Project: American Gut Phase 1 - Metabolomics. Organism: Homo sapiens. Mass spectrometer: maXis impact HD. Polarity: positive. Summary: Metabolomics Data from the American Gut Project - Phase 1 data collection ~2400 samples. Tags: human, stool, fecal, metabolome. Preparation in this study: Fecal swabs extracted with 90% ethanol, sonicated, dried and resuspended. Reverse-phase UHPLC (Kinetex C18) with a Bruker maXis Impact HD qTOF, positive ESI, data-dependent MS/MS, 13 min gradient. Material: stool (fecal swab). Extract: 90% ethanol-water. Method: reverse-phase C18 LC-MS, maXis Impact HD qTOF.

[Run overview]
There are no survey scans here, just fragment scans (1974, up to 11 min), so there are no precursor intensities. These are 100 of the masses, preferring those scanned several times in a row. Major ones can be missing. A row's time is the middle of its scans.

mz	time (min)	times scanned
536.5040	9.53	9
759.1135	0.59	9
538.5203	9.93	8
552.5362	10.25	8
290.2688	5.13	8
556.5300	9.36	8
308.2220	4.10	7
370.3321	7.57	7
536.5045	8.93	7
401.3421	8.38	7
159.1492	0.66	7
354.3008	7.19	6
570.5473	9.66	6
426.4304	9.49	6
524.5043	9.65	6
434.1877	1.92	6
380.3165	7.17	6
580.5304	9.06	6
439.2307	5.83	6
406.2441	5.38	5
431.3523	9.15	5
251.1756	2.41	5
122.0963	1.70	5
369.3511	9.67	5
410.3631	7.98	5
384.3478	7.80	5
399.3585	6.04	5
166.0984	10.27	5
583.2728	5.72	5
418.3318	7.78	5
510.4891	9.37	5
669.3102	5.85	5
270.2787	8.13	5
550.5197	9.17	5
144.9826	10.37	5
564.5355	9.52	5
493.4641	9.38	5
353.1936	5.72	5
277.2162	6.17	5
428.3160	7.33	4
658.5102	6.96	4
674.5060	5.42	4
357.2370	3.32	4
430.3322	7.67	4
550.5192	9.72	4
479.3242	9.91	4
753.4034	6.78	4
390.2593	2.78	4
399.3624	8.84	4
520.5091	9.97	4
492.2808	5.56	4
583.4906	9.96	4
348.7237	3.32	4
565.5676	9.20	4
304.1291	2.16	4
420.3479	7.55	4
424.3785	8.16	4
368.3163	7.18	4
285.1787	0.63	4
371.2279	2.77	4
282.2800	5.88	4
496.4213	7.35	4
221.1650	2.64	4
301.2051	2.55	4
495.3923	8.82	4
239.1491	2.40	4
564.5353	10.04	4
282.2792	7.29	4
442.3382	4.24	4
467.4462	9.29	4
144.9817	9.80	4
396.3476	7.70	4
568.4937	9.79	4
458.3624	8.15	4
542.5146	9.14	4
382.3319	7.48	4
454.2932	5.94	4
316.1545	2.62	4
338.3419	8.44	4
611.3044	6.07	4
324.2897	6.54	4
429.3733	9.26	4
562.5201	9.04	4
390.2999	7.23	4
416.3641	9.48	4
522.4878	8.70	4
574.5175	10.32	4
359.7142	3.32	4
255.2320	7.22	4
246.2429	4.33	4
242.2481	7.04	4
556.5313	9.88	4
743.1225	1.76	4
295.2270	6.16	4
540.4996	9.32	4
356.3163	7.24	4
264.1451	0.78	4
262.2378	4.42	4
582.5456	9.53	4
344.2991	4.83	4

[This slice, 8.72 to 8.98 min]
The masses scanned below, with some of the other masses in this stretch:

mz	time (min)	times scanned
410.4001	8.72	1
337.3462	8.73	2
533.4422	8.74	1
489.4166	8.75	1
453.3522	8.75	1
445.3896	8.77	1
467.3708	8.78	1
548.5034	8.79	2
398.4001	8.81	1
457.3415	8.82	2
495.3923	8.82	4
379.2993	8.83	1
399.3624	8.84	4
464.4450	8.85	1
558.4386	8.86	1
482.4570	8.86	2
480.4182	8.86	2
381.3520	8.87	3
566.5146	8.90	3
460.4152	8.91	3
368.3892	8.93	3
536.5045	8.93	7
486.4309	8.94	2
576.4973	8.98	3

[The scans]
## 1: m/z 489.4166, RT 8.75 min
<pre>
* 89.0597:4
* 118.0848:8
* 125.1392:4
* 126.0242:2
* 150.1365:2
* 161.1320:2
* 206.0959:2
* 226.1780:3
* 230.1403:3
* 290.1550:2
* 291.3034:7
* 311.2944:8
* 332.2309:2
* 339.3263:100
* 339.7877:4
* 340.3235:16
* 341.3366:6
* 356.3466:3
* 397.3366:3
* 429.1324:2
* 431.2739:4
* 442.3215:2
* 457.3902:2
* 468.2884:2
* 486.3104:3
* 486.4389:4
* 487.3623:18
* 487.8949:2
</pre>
Ion formula probably C28H57O6+. This scan alone may not settle the call.
Assigned peaks: m/z 339.3263 C22H43O2+ | m/z 311.2944 C20H39O2+

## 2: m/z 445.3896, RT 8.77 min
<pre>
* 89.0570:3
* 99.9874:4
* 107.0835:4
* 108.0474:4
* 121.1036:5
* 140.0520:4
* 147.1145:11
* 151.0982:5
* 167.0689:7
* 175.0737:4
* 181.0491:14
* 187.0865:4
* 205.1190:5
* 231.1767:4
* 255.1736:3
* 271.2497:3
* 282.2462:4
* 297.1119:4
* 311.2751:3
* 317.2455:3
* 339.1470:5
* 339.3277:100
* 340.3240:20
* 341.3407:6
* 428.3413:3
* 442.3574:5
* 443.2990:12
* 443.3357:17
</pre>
Ion formula probably C26H53O5+. This scan alone may not settle the call.

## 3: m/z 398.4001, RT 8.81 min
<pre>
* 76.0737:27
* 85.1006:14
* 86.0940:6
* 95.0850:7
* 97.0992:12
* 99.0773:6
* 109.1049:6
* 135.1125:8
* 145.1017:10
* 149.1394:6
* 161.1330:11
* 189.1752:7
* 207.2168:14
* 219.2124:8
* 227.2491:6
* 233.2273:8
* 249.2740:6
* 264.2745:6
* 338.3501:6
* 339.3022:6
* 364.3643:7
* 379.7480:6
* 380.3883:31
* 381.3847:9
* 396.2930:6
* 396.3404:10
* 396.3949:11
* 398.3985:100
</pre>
Ion formula probably C25H52NO2+.

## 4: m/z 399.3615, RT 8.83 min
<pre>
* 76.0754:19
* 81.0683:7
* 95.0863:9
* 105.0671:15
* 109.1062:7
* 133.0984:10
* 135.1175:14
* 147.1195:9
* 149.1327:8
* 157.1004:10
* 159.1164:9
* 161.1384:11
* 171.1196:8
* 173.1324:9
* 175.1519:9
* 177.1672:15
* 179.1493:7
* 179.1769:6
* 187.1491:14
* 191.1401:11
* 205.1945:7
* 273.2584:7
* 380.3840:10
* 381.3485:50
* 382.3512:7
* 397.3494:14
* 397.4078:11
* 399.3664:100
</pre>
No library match. No confident formula. Fragments with one fitting formula: 173.1324 C13H17+, 159.1164 C12H15+, 157.1004 C12H13+, 149.1327 C11H17+, 76.0754 C3H10NO+.

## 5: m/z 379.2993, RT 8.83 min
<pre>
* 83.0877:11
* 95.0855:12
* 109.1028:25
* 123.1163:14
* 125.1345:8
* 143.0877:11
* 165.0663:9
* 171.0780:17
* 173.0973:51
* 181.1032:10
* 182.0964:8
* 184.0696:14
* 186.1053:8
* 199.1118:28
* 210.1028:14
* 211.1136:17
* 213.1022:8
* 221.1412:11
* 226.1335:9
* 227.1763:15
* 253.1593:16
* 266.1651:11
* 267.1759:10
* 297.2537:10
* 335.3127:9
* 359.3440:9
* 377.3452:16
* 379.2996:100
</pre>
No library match. No confident formula. Fragments with one fitting formula: 123.1163 C9H15+, 95.0855 C7H11+.

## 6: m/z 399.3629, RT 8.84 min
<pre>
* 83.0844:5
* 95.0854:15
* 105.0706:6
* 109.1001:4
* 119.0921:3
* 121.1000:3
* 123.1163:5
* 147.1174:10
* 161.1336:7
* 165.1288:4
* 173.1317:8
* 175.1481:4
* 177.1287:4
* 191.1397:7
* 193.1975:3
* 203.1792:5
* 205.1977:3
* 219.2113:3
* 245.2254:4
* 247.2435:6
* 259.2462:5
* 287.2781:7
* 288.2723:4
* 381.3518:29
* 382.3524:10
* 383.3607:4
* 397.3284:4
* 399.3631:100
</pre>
The ion is C28H47O+.
Assigned peaks: m/z 399.3631 C28H47O+ (precursor) | m/z 381.3518 C28H45+ (loss of H2O) | m/z 245.2254 C18H29+ | m/z 219.2113 C16H27+ | m/z 203.1792 C15H23+ | m/z 175.1481 C13H19+ | m/z 173.1317 C13H17+ | m/z 147.1174 C11H15+ | m/z 123.1163 C9H15+ | m/z 109.1001 C8H13+ | m/z 105.0706 C8H9+ | m/z 95.0854 C7H11+ | m/z 83.0844 C6H11+
Chance of each structure for C28H46O [M+H]+: Dihydrotachysterol, CC1CCC(O)CC1=CC=C1CCCC2(C)C1CCC2C(C)C=CC(C)C(C)C: 0.25 | campesta-7,22E-dien-3beta-ol, CC(C)C(C)C=CC(C)C1CCC2C3=CCC4CC(O)CCC4(C)C3CCC21C: 0.12 | episterol, C=C(CCC(C)C1CCC2C3=CCC4CC(O)CCC4(C)C3CCC21C)C(C)C: 0.08 | fecosterol, C=C(CCC(C)C1CCC2C3=C(CCC21C)C1(C)CCC(O)CC1CC3)C(C)C: 0.06 | 4alpha-methyl-5alpha-cholest-7-en-3-one, CC(C)CCCC(C)C1CCC2C3=CCC4C(C)C(=O)CCC4(C)C3CCC21C: 0.04 | not listed: 0.45

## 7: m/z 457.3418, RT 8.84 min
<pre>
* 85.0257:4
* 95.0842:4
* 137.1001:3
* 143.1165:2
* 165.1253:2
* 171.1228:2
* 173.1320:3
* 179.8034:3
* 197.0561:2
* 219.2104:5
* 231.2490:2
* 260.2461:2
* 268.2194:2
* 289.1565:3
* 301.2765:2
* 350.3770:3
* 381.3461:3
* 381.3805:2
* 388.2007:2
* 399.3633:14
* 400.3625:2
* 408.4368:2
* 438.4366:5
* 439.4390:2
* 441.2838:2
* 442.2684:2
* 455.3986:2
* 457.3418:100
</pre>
Ion formula probably C24H51NaO4P+. This scan alone may not settle the call.

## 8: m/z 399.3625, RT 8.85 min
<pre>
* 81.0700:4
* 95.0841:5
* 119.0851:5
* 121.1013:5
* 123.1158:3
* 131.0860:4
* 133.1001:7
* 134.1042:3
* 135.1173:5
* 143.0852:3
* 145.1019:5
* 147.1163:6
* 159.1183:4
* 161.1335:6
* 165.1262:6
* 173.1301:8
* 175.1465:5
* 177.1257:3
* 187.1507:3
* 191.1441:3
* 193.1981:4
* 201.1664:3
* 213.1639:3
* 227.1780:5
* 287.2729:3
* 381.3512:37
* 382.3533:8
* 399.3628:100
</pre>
The ion is C28H47O+.
Assigned peaks: m/z 399.3628 C28H47O+ (precursor) | m/z 381.3512 C28H45+ (loss of H2O) | m/z 287.2729 C21H35+ | m/z 213.1639 C16H21+ | m/z 165.1262 C11H17O+ | m/z 147.1163 C11H15+ | m/z 145.1019 C11H13+ | m/z 143.0852 C11H11+ | m/z 135.1173 C10H15+ | m/z 133.1001 C10H13+ | m/z 131.0860 C10H11+ | m/z 123.1158 C9H15+ | m/z 121.1013 C9H13+ | m/z 119.0851 C9H11+ | m/z 81.0700 C6H9+
Chance of each structure for C28H46O [M+H]+: campesta-7,22E-dien-3beta-ol, CC(C)C(C)C=CC(C)C1CCC2C3=CCC4CC(O)CCC4(C)C3CCC21C: 0.25 | 24-Methylenecholesterol, C=C(CCC(C)C1CCC2C3CC=C4CC(O)CCC4(C)C3CCC12C)C(C)C: 0.11 | ergosta-5,7-dien-3betabeta-ol, CC(C)C(C)CCC(C)C1CCC2C3=CC=C4CC(O)CCC4(C)C3CCC21C: 0.10 | not listed: 0.54

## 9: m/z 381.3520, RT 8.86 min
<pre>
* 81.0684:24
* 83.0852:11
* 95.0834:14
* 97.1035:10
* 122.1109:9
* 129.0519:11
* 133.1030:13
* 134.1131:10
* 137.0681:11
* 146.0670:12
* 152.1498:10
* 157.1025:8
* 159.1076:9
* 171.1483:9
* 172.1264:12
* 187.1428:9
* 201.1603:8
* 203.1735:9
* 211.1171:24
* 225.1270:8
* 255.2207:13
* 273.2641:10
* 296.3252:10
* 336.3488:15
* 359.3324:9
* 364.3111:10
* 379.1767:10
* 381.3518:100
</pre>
The ion is C28H45+. This ion alone may not settle the call. Some main peaks are unassigned, so the spectrum may be mixed.

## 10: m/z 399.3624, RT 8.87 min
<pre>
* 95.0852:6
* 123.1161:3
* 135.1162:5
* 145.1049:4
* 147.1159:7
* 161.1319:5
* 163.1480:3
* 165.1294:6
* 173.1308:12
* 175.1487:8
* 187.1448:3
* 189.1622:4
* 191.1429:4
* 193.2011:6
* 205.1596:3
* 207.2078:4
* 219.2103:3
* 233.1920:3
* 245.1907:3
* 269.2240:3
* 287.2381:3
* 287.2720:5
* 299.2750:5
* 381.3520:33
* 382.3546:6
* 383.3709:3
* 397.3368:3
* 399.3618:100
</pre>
The ion is C28H47O+.
Assigned peaks: m/z 399.3618 C28H47O+ (precursor) | m/z 381.3520 C28H45+ (loss of H2O) | m/z 287.2720 C21H35+ | m/z 245.1907 C17H25O+ | m/z 219.2103 C16H27+ | m/z 191.1429 C13H19O+ | m/z 175.1487 C13H19+ | m/z 163.1480 C12H19+ | m/z 161.1319 C12H17+ | m/z 147.1159 C11H15+ | m/z 135.1162 C10H15+ | m/z 123.1161 C9H15+ | m/z 95.0852 C7H11+
Chance of each structure for C28H46O [M+H]+: campesta-7,22E-dien-3beta-ol, CC(C)C(C)C=CC(C)C1CCC2C3=CCC4CC(O)CCC4(C)C3CCC21C: 0.25 | Dihydrotachysterol, CC1CCC(O)CC1=CC=C1CCCC2(C)C1CCC2C(C)C=CC(C)C(C)C: 0.16 | 6-methylprevitamin D, CC(=CC1=CCCC2(C)C1CCC2C(C)CCCC(C)C)C1=C(C)CCC(O)C1: 0.08 | not listed: 0.51

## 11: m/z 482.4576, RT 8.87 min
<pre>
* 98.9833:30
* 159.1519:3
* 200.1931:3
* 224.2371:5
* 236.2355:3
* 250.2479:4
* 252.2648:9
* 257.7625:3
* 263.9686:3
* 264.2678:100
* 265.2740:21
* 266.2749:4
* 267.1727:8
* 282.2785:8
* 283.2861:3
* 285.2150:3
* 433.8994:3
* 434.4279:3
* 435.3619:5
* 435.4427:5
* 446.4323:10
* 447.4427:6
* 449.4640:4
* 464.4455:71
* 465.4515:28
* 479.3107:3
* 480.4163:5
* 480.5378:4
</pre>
Fragments are those of a ceramide. Mass fits Cer 18:1;O2/12:0, C30H59NO3, as [M+H]+. Double-bond positions are not determined.
Assigned peaks: m/z 464.4455 C30H58NO2+ (loss of H2O) | m/z 282.2785 C18H36NO+ | m/z 264.2678 C18H34N+ | m/z 224.2371 C15H30N+

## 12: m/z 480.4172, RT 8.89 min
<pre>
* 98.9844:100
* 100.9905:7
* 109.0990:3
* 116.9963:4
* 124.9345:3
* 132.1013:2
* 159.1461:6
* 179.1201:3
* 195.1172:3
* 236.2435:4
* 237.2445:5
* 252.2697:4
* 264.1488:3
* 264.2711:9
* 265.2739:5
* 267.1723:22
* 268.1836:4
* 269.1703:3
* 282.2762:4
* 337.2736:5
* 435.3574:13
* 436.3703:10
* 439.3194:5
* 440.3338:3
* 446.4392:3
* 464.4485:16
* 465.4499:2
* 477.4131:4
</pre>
Ion C26H59NO4P+, likely [M+NH4]+ of C26H55O4P; structure open.
Assigned peaks: m/z 435.3574 C24H52O4P+ (loss of C2H7N) | m/z 267.1723 C12H28O4P+ | m/z 98.9844 H4O4P+

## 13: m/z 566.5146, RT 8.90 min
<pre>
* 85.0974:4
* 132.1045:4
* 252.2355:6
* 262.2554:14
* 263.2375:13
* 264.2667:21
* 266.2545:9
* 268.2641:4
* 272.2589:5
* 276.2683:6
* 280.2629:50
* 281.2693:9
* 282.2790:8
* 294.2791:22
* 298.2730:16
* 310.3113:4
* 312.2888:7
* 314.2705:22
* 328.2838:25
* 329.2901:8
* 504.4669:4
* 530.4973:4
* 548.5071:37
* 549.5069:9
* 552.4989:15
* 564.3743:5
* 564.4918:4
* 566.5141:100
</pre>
Ion C35H68NO4+, likely [M+H]+ of C35H67NO4; structure open.
Assigned peaks: m/z 566.5141 C35H68NO4+ (precursor) | m/z 552.4989 C34H66NO4+ (loss of CH2) | m/z 328.2838 C19H38NO3+ | m/z 312.2888 C19H38NO2+ | m/z 310.3113 C20H40NO+ | m/z 298.2730 C18H36NO2+ | m/z 294.2791 C19H36NO+ | m/z 282.2790 C18H36NO+ | m/z 280.2629 C18H34NO+ | m/z 276.2683 C19H34N+ | m/z 272.2589 C16H34NO2+ | m/z 268.2641 C17H34NO+ | m/z 263.2375 C18H31O+

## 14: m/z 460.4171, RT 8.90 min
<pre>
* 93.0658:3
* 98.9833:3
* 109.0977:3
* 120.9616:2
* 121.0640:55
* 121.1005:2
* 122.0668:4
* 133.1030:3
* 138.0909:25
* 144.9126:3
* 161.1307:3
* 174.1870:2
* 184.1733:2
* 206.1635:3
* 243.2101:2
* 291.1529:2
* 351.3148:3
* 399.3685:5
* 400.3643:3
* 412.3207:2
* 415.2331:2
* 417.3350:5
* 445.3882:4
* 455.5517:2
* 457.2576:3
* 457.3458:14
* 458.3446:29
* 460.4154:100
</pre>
Ion C30H54NO2+, likely [M+H]+ of C30H53NO2; structure open. This scan alone may not settle the call.
Assigned peaks: m/z 460.4154 C30H54NO2+ (precursor) | m/z 138.0909 C8H12NO+ | m/z 121.1005 C9H13+ | m/z 121.0640 C8H9O+

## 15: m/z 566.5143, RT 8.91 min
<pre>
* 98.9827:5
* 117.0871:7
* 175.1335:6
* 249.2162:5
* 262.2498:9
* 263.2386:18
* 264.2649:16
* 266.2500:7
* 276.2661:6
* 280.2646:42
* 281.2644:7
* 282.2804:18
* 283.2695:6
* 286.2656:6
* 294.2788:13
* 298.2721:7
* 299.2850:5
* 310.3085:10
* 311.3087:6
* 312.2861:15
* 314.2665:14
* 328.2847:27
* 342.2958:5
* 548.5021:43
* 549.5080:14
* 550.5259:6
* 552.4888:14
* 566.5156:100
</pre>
Ion formula probably C35H68NO4+. This scan alone may not settle the call.

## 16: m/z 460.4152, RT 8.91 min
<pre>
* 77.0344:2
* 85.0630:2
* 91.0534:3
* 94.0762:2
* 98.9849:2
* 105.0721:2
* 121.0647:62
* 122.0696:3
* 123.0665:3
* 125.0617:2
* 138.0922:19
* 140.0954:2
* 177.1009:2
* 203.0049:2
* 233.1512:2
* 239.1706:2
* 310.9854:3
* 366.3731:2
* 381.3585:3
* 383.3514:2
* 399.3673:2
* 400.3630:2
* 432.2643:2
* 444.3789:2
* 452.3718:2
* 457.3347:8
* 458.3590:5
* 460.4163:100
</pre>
The ion is C30H54NO2+.
Assigned peaks: m/z 460.4163 C30H54NO2+ (precursor) | m/z 121.0647 C8H9O+ | m/z 91.0534 C7H7+

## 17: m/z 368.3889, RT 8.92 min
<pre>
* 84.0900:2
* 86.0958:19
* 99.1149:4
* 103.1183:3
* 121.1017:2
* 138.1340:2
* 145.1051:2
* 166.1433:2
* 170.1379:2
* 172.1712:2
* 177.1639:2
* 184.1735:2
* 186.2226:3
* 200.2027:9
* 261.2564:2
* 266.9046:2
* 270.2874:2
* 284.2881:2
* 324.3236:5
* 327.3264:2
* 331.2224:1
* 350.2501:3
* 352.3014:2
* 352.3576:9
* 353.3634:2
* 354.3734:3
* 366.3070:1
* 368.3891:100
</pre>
The ion is C24H50NO+.

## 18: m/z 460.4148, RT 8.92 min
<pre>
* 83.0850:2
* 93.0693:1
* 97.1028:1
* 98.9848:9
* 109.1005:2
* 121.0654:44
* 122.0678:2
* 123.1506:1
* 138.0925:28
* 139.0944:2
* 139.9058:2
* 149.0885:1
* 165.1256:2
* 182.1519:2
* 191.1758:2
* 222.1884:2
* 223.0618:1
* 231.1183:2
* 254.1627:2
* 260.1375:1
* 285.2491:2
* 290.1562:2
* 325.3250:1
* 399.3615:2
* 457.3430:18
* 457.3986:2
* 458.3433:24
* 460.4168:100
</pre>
The ion is C30H54NO2+.

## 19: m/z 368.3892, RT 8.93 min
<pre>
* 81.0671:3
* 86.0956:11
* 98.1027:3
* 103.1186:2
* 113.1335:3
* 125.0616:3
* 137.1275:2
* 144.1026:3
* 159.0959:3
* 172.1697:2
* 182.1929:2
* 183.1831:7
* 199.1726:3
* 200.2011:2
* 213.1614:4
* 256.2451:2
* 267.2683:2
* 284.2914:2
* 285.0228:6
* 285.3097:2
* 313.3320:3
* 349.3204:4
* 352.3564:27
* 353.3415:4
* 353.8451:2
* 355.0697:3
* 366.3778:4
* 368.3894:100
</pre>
Ion formula probably C24H50NO+.

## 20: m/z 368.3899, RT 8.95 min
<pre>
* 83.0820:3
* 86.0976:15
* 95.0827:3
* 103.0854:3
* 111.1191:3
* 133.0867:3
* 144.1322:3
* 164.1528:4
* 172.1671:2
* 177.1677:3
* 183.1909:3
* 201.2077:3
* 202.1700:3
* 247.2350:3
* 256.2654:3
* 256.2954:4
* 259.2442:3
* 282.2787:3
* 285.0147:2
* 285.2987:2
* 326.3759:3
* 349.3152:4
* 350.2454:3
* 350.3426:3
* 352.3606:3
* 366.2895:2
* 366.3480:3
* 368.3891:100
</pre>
Ion formula probably C24H50NO+. This scan alone may not settle the call.

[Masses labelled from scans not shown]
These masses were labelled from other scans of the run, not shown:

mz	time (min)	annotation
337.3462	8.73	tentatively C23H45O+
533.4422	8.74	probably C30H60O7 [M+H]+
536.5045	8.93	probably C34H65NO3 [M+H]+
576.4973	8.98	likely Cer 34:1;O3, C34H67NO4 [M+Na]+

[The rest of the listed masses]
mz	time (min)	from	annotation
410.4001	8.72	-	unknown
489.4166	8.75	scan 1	tentatively C28H57O6+
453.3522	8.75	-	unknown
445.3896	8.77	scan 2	tentatively C26H53O5+
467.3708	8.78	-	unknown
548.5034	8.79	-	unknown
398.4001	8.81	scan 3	tentatively C25H52NO2+
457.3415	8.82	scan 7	tentatively C24H51NaO4P+
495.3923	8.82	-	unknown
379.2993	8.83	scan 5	unknown
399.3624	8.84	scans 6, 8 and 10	C28H47O+
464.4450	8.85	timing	probably [M+H-H2O]+ of the molecule that gives 482.4570 (Cer 18:1;O2/12:0)
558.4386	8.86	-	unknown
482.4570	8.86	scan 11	Cer 18:1;O2/12:0, C30H59NO3 [M+H]+
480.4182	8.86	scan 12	probably C26H55O4P [M+NH4]+
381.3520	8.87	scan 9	probably C28H45+ (the spectrum may be mixed)
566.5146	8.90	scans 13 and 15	probably C35H67NO4 [M+H]+
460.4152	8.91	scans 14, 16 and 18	probably C30H53NO2 [M+H]+
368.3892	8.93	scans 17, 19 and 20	probably C24H50NO+
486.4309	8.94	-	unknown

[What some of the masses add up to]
- At 8.86 min, 2 masses probably come from one molecule, Cer 18:1;O2/12:0 (C30H59NO3): 482.4570 [M+H]+ and 464.4450 [M+H-H2O]+.